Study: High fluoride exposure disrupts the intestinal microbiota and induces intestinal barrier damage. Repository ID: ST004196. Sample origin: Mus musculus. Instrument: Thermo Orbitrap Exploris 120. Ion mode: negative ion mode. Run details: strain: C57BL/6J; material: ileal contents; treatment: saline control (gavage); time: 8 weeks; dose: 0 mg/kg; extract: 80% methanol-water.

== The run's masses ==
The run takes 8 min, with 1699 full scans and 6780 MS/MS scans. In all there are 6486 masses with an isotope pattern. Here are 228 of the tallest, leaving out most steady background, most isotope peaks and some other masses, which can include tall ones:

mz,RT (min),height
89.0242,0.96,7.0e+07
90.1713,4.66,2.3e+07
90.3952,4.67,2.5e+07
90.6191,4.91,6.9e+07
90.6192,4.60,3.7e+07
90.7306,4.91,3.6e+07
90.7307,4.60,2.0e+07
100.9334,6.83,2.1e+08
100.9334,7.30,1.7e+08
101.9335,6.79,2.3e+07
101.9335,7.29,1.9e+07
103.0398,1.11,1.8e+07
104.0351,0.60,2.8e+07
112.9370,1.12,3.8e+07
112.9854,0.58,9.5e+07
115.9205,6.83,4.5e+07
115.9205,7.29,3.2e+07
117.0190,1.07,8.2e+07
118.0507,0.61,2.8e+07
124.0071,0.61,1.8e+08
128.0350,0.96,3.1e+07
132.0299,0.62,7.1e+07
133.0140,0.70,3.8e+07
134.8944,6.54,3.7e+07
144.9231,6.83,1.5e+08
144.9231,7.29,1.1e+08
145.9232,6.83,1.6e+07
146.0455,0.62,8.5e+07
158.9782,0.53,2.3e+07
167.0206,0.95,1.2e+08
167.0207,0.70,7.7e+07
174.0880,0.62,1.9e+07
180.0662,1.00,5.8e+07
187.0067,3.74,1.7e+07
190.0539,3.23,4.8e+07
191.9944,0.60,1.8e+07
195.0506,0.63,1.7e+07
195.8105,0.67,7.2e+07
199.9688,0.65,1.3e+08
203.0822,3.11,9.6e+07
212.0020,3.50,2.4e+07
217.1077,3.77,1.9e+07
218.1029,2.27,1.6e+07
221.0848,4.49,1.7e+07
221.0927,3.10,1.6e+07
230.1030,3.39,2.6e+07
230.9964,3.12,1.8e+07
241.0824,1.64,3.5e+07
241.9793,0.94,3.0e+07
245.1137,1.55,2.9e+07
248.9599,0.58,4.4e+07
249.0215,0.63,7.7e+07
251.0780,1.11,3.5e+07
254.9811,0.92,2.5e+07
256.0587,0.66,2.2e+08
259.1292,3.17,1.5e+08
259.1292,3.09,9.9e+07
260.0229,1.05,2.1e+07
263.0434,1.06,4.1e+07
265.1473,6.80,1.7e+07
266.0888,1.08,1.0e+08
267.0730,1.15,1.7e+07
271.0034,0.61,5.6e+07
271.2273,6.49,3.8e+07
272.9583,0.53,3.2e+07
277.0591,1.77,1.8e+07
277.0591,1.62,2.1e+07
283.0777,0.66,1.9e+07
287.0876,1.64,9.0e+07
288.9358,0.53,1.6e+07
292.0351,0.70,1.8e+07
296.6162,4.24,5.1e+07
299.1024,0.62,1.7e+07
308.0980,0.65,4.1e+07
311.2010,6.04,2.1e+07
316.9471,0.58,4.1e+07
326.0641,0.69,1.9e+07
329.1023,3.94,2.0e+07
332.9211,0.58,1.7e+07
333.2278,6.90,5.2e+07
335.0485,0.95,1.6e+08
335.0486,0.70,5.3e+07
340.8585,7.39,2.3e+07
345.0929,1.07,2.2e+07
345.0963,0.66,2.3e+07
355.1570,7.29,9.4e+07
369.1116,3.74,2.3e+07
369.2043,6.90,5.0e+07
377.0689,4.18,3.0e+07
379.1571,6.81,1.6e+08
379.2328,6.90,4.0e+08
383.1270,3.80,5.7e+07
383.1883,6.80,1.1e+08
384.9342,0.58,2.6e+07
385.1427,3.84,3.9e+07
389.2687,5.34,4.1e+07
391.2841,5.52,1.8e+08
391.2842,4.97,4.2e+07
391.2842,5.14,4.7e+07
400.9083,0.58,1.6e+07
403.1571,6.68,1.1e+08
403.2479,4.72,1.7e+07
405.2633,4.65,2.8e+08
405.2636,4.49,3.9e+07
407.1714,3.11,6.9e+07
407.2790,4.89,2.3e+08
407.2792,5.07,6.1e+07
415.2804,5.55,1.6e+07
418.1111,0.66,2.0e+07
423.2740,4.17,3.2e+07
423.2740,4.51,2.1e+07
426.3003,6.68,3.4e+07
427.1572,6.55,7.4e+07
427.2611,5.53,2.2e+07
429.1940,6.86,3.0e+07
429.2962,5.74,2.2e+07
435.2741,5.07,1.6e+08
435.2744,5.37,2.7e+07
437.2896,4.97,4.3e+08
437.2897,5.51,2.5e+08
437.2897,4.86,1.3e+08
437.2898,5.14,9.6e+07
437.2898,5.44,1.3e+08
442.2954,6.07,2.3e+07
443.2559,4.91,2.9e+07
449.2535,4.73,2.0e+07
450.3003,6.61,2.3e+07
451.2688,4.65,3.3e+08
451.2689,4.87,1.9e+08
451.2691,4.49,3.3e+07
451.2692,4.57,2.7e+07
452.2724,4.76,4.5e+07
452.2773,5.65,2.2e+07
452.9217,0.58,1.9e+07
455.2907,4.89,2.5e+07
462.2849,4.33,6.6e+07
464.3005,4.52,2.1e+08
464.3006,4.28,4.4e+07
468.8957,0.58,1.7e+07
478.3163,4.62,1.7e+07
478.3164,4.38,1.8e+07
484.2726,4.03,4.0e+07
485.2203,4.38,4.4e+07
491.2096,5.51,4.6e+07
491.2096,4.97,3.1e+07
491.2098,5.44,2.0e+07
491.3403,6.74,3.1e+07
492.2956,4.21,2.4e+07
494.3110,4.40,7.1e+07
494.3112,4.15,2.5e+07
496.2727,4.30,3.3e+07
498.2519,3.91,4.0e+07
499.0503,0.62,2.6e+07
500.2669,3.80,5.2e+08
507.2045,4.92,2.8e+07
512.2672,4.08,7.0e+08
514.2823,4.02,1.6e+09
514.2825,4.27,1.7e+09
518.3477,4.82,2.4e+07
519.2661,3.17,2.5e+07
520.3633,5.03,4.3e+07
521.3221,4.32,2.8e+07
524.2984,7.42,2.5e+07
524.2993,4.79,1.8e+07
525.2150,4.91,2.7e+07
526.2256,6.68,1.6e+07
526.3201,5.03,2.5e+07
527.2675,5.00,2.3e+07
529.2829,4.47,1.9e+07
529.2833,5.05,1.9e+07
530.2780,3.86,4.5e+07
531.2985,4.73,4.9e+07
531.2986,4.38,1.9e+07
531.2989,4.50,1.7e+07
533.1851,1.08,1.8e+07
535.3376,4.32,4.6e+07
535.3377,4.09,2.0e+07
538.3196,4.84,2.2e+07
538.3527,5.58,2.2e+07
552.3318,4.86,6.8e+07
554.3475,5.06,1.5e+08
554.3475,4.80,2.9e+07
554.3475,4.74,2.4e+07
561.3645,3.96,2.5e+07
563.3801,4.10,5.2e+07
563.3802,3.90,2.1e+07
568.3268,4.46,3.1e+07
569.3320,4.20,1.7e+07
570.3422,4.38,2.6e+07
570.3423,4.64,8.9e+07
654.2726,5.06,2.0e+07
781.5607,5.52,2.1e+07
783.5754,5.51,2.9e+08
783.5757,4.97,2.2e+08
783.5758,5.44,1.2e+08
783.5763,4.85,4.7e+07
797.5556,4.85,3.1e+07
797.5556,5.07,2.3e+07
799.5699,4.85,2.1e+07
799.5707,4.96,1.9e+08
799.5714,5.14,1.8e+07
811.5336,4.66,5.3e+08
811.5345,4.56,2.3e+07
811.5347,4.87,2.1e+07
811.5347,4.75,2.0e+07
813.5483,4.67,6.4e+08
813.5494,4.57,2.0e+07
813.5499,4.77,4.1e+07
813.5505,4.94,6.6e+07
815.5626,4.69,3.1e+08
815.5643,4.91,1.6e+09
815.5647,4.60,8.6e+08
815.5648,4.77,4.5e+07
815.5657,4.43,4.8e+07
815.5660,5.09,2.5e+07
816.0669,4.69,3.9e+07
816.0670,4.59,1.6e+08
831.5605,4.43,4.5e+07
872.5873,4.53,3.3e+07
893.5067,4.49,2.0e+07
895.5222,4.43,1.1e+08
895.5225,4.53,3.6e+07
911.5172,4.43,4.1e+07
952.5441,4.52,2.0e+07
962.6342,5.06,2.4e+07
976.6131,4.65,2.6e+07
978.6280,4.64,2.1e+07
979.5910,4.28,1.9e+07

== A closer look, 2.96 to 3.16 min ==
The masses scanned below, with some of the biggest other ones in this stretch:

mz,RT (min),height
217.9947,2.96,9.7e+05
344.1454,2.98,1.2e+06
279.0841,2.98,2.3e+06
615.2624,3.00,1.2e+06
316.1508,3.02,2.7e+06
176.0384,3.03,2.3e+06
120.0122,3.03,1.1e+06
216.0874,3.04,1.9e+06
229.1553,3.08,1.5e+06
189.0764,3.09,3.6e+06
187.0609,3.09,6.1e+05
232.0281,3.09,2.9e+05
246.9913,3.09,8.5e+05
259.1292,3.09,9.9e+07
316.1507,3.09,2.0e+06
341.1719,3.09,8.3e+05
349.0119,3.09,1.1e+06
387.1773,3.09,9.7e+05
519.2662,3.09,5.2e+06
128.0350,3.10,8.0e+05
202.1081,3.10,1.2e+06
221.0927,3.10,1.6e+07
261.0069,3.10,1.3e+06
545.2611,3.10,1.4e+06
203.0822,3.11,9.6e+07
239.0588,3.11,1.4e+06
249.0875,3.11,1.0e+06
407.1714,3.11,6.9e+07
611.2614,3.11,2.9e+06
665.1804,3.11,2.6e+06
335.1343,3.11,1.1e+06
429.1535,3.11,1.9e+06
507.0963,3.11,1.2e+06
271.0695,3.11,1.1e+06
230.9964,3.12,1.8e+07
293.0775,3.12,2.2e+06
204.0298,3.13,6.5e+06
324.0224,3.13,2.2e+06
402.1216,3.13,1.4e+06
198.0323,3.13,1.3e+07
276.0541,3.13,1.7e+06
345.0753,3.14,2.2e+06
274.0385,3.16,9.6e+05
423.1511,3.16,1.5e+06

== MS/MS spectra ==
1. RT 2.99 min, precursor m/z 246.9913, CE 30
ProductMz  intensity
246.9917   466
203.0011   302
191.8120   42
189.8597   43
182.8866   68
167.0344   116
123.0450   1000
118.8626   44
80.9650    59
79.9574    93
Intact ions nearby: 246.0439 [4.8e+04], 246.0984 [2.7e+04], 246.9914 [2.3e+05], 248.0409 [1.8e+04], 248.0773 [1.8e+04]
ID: C8H7O7S-; most likely C8H8O7S as [M-H]-. No structure assigned. Confidence 0.98. Likely class: Organic sulfuric acids and derivatives.
Candidates for C8H8O7S [M-H]-, with the chance of each: 12% 2-[4-hydroxy-3-(sulfooxy)phenyl]acetic acid, O=C(O)Cc1ccc(O)c(OS(=O)(=O)O)c1; 9% Sulfonyloxydihydroxyphenylacetic acid, O=C(O)Cc1ccc(OS(=O)(=O)O)c(O)c1; 79% other
Fragment ions: 80.9650: HO3S-; 123.0450: C7H7O2-; 167.0344: C8H7O4-; 203.0011: C7H7O5S-; 246.9917: C8H7O7S- precursor

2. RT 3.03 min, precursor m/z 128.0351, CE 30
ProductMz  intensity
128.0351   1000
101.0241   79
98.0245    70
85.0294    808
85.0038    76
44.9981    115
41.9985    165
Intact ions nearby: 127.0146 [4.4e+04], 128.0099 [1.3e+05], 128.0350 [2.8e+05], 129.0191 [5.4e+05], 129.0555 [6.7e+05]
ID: Composition C5H6NO3-; not identified further. May be an in-source fragment. Confidence 1.00.
Fragment ions: 41.9985: CNO-; 44.9981: CHO2-; 85.0294: C4H5O2-; 98.0245: C4H4NO2-; 101.0241: C4H5O3-; 128.0351: C5H6NO3- precursor

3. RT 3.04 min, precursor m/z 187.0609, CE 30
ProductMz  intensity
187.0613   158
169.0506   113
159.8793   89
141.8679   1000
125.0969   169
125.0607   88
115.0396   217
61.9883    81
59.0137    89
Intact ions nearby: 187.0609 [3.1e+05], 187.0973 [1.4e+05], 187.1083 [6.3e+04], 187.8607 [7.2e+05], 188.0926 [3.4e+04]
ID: C8H11O5-; most likely C8H12O5 as [M-H]-. No structure assigned. Much of the strong signal is not assigned to this ion. The spectrum may be mixed.

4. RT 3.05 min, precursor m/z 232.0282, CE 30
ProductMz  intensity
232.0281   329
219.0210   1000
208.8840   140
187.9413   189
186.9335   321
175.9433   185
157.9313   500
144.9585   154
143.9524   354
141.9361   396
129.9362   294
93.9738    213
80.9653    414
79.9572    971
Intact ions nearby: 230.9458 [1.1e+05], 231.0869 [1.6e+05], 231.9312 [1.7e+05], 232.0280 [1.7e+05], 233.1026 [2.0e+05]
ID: Ion formula probably C8H10NO5S-. Confidence 0.51. The spectrum may be mixed.
Fragment ions: 80.9653: HO3S-; 143.9524: C4O4S-•; 219.0210: C7H9NO5S-•; 232.0281: C8H10NO5S- precursor

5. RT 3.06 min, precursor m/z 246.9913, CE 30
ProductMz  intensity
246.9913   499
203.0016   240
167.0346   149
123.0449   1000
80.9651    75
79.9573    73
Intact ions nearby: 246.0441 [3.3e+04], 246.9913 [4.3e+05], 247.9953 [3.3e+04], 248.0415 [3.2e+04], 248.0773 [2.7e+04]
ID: C8H7O7S-; most likely C8H8O7S as [M-H]-. No structure assigned. Confidence 0.99. Likely class: Organic sulfuric acids and derivatives.
Candidates for C8H8O7S [M-H]-, with the chance of each: 12% 2-[4-hydroxy-3-(sulfooxy)phenyl]acetic acid, O=C(O)Cc1ccc(O)c(OS(=O)(=O)O)c1; 9% Sulfonyloxydihydroxyphenylacetic acid, O=C(O)Cc1ccc(OS(=O)(=O)O)c(O)c1; 79% other
Fragment ions: 80.9651: HO3S-; 123.0449: C7H7O2-; 167.0346: C8H7O4-; 203.0016: C7H7O5S-; 246.9913: C8H7O7S- precursor

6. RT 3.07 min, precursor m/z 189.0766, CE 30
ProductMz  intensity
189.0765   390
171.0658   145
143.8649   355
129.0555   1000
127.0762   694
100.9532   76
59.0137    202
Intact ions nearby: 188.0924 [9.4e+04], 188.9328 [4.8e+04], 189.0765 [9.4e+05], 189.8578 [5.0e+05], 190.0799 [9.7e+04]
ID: Composition C8H13O5-; not identified further. Confidence 1.00.
Fragment ions: 59.0137: C2H3O2-; 127.0762: C7H11O2-; 129.0555: C6H9O3-; 171.0658: C8H11O4-; 189.0765: C8H13O5- precursor

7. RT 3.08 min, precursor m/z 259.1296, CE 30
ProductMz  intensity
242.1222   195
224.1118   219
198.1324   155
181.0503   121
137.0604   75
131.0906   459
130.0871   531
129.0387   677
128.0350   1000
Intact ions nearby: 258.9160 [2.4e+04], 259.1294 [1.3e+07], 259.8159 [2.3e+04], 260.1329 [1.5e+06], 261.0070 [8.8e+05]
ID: C11H19N2O5-; most likely C11H20N2O5 as [M-H]-. No structure assigned. Much of the strong signal is not assigned to this ion.

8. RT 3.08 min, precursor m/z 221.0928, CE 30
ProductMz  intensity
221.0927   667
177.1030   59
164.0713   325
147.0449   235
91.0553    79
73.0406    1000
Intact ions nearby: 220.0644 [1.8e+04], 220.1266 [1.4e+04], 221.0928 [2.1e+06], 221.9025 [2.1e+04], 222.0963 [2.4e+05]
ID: Composition C11H13N2O3-; not identified further. Confidence 1.00. Likely class: Carboxylic acids and derivatives.
Fragment ions: 73.0406: C2H5N2O-; 91.0553: C7H7-; 147.0449: C9H7O2-; 164.0713: C9H10NO2-; 177.1030: C10H13N2O-; 221.0927: C11H13N2O3- precursor

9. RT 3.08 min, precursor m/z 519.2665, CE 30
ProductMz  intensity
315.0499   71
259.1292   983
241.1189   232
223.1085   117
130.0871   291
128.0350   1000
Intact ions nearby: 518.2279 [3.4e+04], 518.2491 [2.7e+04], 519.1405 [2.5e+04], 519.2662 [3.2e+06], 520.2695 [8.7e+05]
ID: Comes out with scan 7, and the two masses fit one molecule, C11H20N2O5, as [M-H]- there and [2M-H]- here. So this ion is probably C22H39N4O10-.
Fragment ions: 128.0350: C5H6NO3-; 130.0871: C6H12NO2-; 223.1085: C11H15N2O3-; 241.1189: C11H17N2O4-; 259.1292: C11H19N2O5-

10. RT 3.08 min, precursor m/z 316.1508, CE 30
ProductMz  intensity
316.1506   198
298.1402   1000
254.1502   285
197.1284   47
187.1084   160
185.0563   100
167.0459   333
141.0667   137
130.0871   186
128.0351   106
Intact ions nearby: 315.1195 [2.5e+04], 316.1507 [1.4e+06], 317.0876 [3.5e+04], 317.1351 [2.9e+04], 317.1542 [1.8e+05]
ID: Composition C13H22N3O6-; not identified further. Confidence 1.00.
Fragment ions: 128.0351: C5H6NO3-; 130.0871: C6H12NO2-; 141.0667: C6H9N2O2-; 167.0459: C7H7N2O3-; 185.0563: C7H9N2O4-; 187.1084: C8H15N2O3-; 197.1284: C10H17N2O2-; 254.1502: C12H20N3O3-; 298.1402: C13H20N3O5-; 316.1506: C13H22N3O6- precursor

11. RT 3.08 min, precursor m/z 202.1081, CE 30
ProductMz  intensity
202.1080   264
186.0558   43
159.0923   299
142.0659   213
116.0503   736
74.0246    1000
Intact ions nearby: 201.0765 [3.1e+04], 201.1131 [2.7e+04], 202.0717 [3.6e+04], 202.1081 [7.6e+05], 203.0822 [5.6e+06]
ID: C9H16NO4-; most likely C9H17NO4 as [M-H]-. No structure assigned. Confidence 0.98. Likely class: Carboxylic acids and derivatives.
Fragment ions: 74.0246: C2H4NO2-; 116.0503: C8H6N-; 202.1080: C9H16NO4- precursor

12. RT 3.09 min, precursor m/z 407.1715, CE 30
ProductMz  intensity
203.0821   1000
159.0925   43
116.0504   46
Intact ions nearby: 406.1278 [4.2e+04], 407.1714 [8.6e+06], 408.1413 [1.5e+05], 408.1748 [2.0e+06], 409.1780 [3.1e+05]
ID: Composition C22H23N4O4-; not identified further. Confidence 0.99. Likely class: Carboxylic acids and derivatives.
Fragment ions: 116.0504: C8H6N-; 159.0925: C10H11N2-; 203.0821: C11H11N2O2-

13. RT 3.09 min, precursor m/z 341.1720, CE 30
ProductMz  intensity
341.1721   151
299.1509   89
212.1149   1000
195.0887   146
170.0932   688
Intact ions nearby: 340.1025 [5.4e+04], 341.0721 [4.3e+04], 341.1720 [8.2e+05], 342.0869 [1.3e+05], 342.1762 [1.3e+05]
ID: Unknown.

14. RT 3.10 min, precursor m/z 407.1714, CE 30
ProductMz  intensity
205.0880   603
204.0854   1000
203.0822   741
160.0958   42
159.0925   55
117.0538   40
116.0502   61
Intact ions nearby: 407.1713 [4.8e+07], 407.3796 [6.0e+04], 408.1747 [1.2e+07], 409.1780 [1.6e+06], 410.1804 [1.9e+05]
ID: Composition C22H23N4O4-; not identified further. Confidence 0.98. Likely class: Indoles and derivatives. Another ion of the same compound would help confirm this.
Fragment ions: 116.0502: C8H6N-; 159.0925: C10H11N2-; 203.0822: C11H11N2O2-

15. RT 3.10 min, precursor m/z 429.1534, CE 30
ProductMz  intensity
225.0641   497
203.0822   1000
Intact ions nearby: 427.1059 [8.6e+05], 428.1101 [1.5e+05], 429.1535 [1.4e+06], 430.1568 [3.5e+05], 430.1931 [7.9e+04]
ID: Composition C22H22N4NaO4-; not identified further. Another ion of the same compound would help confirm this. Confidence 0.97.
Fragment ions: 203.0822: C11H11N2O2-; 225.0641: C11H10N2NaO2-

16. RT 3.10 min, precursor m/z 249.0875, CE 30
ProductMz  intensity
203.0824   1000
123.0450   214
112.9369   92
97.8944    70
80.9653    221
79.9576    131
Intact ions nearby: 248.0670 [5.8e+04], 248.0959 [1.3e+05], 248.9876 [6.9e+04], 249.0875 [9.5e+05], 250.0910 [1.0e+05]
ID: Composition C12H13N2O4-; not identified further. Confidence 1.00. Likely class: Indoles and derivatives.
Fragment ions: 123.0450: C7H7O2-; 203.0824: C11H11N2O2-

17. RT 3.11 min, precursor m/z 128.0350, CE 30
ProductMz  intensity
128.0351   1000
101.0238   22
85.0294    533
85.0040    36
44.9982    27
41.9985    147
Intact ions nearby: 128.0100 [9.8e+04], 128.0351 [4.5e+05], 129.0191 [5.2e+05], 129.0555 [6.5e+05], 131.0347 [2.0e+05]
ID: Composition C5H6NO3-; not identified further. May be an in-source fragment. Confidence 1.00.
Fragment ions: 41.9985: CNO-; 44.9982: CHO2-; 85.0294: C4H5O2-; 101.0238: C4H5O3-; 128.0351: C5H6NO3- precursor

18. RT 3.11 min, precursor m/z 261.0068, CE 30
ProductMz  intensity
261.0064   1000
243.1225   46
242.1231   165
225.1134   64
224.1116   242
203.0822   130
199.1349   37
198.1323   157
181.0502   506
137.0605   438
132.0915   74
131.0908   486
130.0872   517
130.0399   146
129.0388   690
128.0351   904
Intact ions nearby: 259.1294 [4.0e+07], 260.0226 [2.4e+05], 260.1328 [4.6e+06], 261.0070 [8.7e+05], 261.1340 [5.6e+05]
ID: Composition C9H9O7S-; not identified further.

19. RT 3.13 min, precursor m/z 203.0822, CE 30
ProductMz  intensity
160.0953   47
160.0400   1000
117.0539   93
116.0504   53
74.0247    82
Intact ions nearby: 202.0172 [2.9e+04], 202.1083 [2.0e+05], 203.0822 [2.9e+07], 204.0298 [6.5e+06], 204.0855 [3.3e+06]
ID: Comes out with scan 12, whose fragments include this mass, so it may be a piece formed before the scan. Going by this scan only: Composition C11H11N2O2-; not identified further. Confidence 1.00.
Fragment ions: 74.0247: C2H4NO2-; 116.0504: C8H6N-; 160.0400: C9H6NO2-

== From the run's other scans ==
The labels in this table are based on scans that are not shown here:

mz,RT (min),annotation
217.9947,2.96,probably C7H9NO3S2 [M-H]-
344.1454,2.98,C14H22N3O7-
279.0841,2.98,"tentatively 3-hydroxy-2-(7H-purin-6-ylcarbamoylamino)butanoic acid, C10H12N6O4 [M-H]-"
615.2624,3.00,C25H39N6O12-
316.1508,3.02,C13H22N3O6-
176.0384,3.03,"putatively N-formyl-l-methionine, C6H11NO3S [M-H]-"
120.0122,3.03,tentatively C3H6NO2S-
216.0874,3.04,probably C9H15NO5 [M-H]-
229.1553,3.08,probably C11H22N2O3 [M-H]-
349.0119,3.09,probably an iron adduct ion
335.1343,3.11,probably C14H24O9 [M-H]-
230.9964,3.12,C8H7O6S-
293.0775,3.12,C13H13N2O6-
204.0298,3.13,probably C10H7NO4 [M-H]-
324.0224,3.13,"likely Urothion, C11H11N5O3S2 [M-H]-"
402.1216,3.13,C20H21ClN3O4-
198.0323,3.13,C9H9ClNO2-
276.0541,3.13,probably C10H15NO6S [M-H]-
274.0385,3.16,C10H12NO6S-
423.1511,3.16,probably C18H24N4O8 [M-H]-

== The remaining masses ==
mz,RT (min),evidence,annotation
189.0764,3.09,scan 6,C8H13O5-
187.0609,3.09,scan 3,probably C8H12O5 [M-H]- (the spectrum may be mixed)
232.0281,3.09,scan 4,tentatively C8H10NO5S- (the spectrum may be mixed)
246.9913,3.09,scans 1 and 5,probably C8H8O7S [M-H]-
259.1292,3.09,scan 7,probably C11H20N2O5 [M-H]- (the spectrum may be mixed)
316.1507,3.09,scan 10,C13H22N3O6-
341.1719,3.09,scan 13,unassigned
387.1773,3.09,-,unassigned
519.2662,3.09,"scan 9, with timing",probably [2M-H]- of the molecule that gives 259.1292 (C11H20N2O5)
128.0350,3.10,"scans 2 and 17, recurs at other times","C5H6NO3- (perhaps background, or a peak's tail)"
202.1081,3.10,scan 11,probably C9H17NO4 [M-H]-
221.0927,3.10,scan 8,C11H13N2O3-
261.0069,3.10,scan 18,probably C9H9O7S-
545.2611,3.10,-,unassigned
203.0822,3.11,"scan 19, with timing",probably [M-H]- of the molecule that gives 249.0875 (C11H12N2O2)
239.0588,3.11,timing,probably [M+Cl]- of the molecule that gives 249.0875 (C11H12N2O2)
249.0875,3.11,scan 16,"C12H13N2O4-, which with 203.0822, 239.0588, 271.0695, 407.1714 and 429.1535 fits [M+HCOO]- of C11H12N2O2"
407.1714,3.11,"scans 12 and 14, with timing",probably [2M-H]- of the molecule that gives 249.0875 (C11H12N2O2)
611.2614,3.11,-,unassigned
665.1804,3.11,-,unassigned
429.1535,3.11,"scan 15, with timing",probably [2M+Na-2H]- of the molecule that gives 249.0875 (C11H12N2O2)
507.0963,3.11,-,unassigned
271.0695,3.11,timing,probably [M-H+HCOONa]- of the molecule that gives 249.0875 (C11H12N2O2)
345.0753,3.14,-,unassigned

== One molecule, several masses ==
- At 3.09 min, 2 masses probably come from one molecule, C11H20N2O5: 259.1292 [M-H]- and 519.2662 [2M-H]-.
- At 3.11 min, 6 masses probably come from one molecule, C11H12N2O2: 249.0875 [M+HCOO]-, 203.0822 [M-H]-, 239.0588 [M+Cl]-, 271.0695 [M-H+HCOONa]-, 407.1714 [2M-H]- and 429.1535 [2M+Na-2H]-.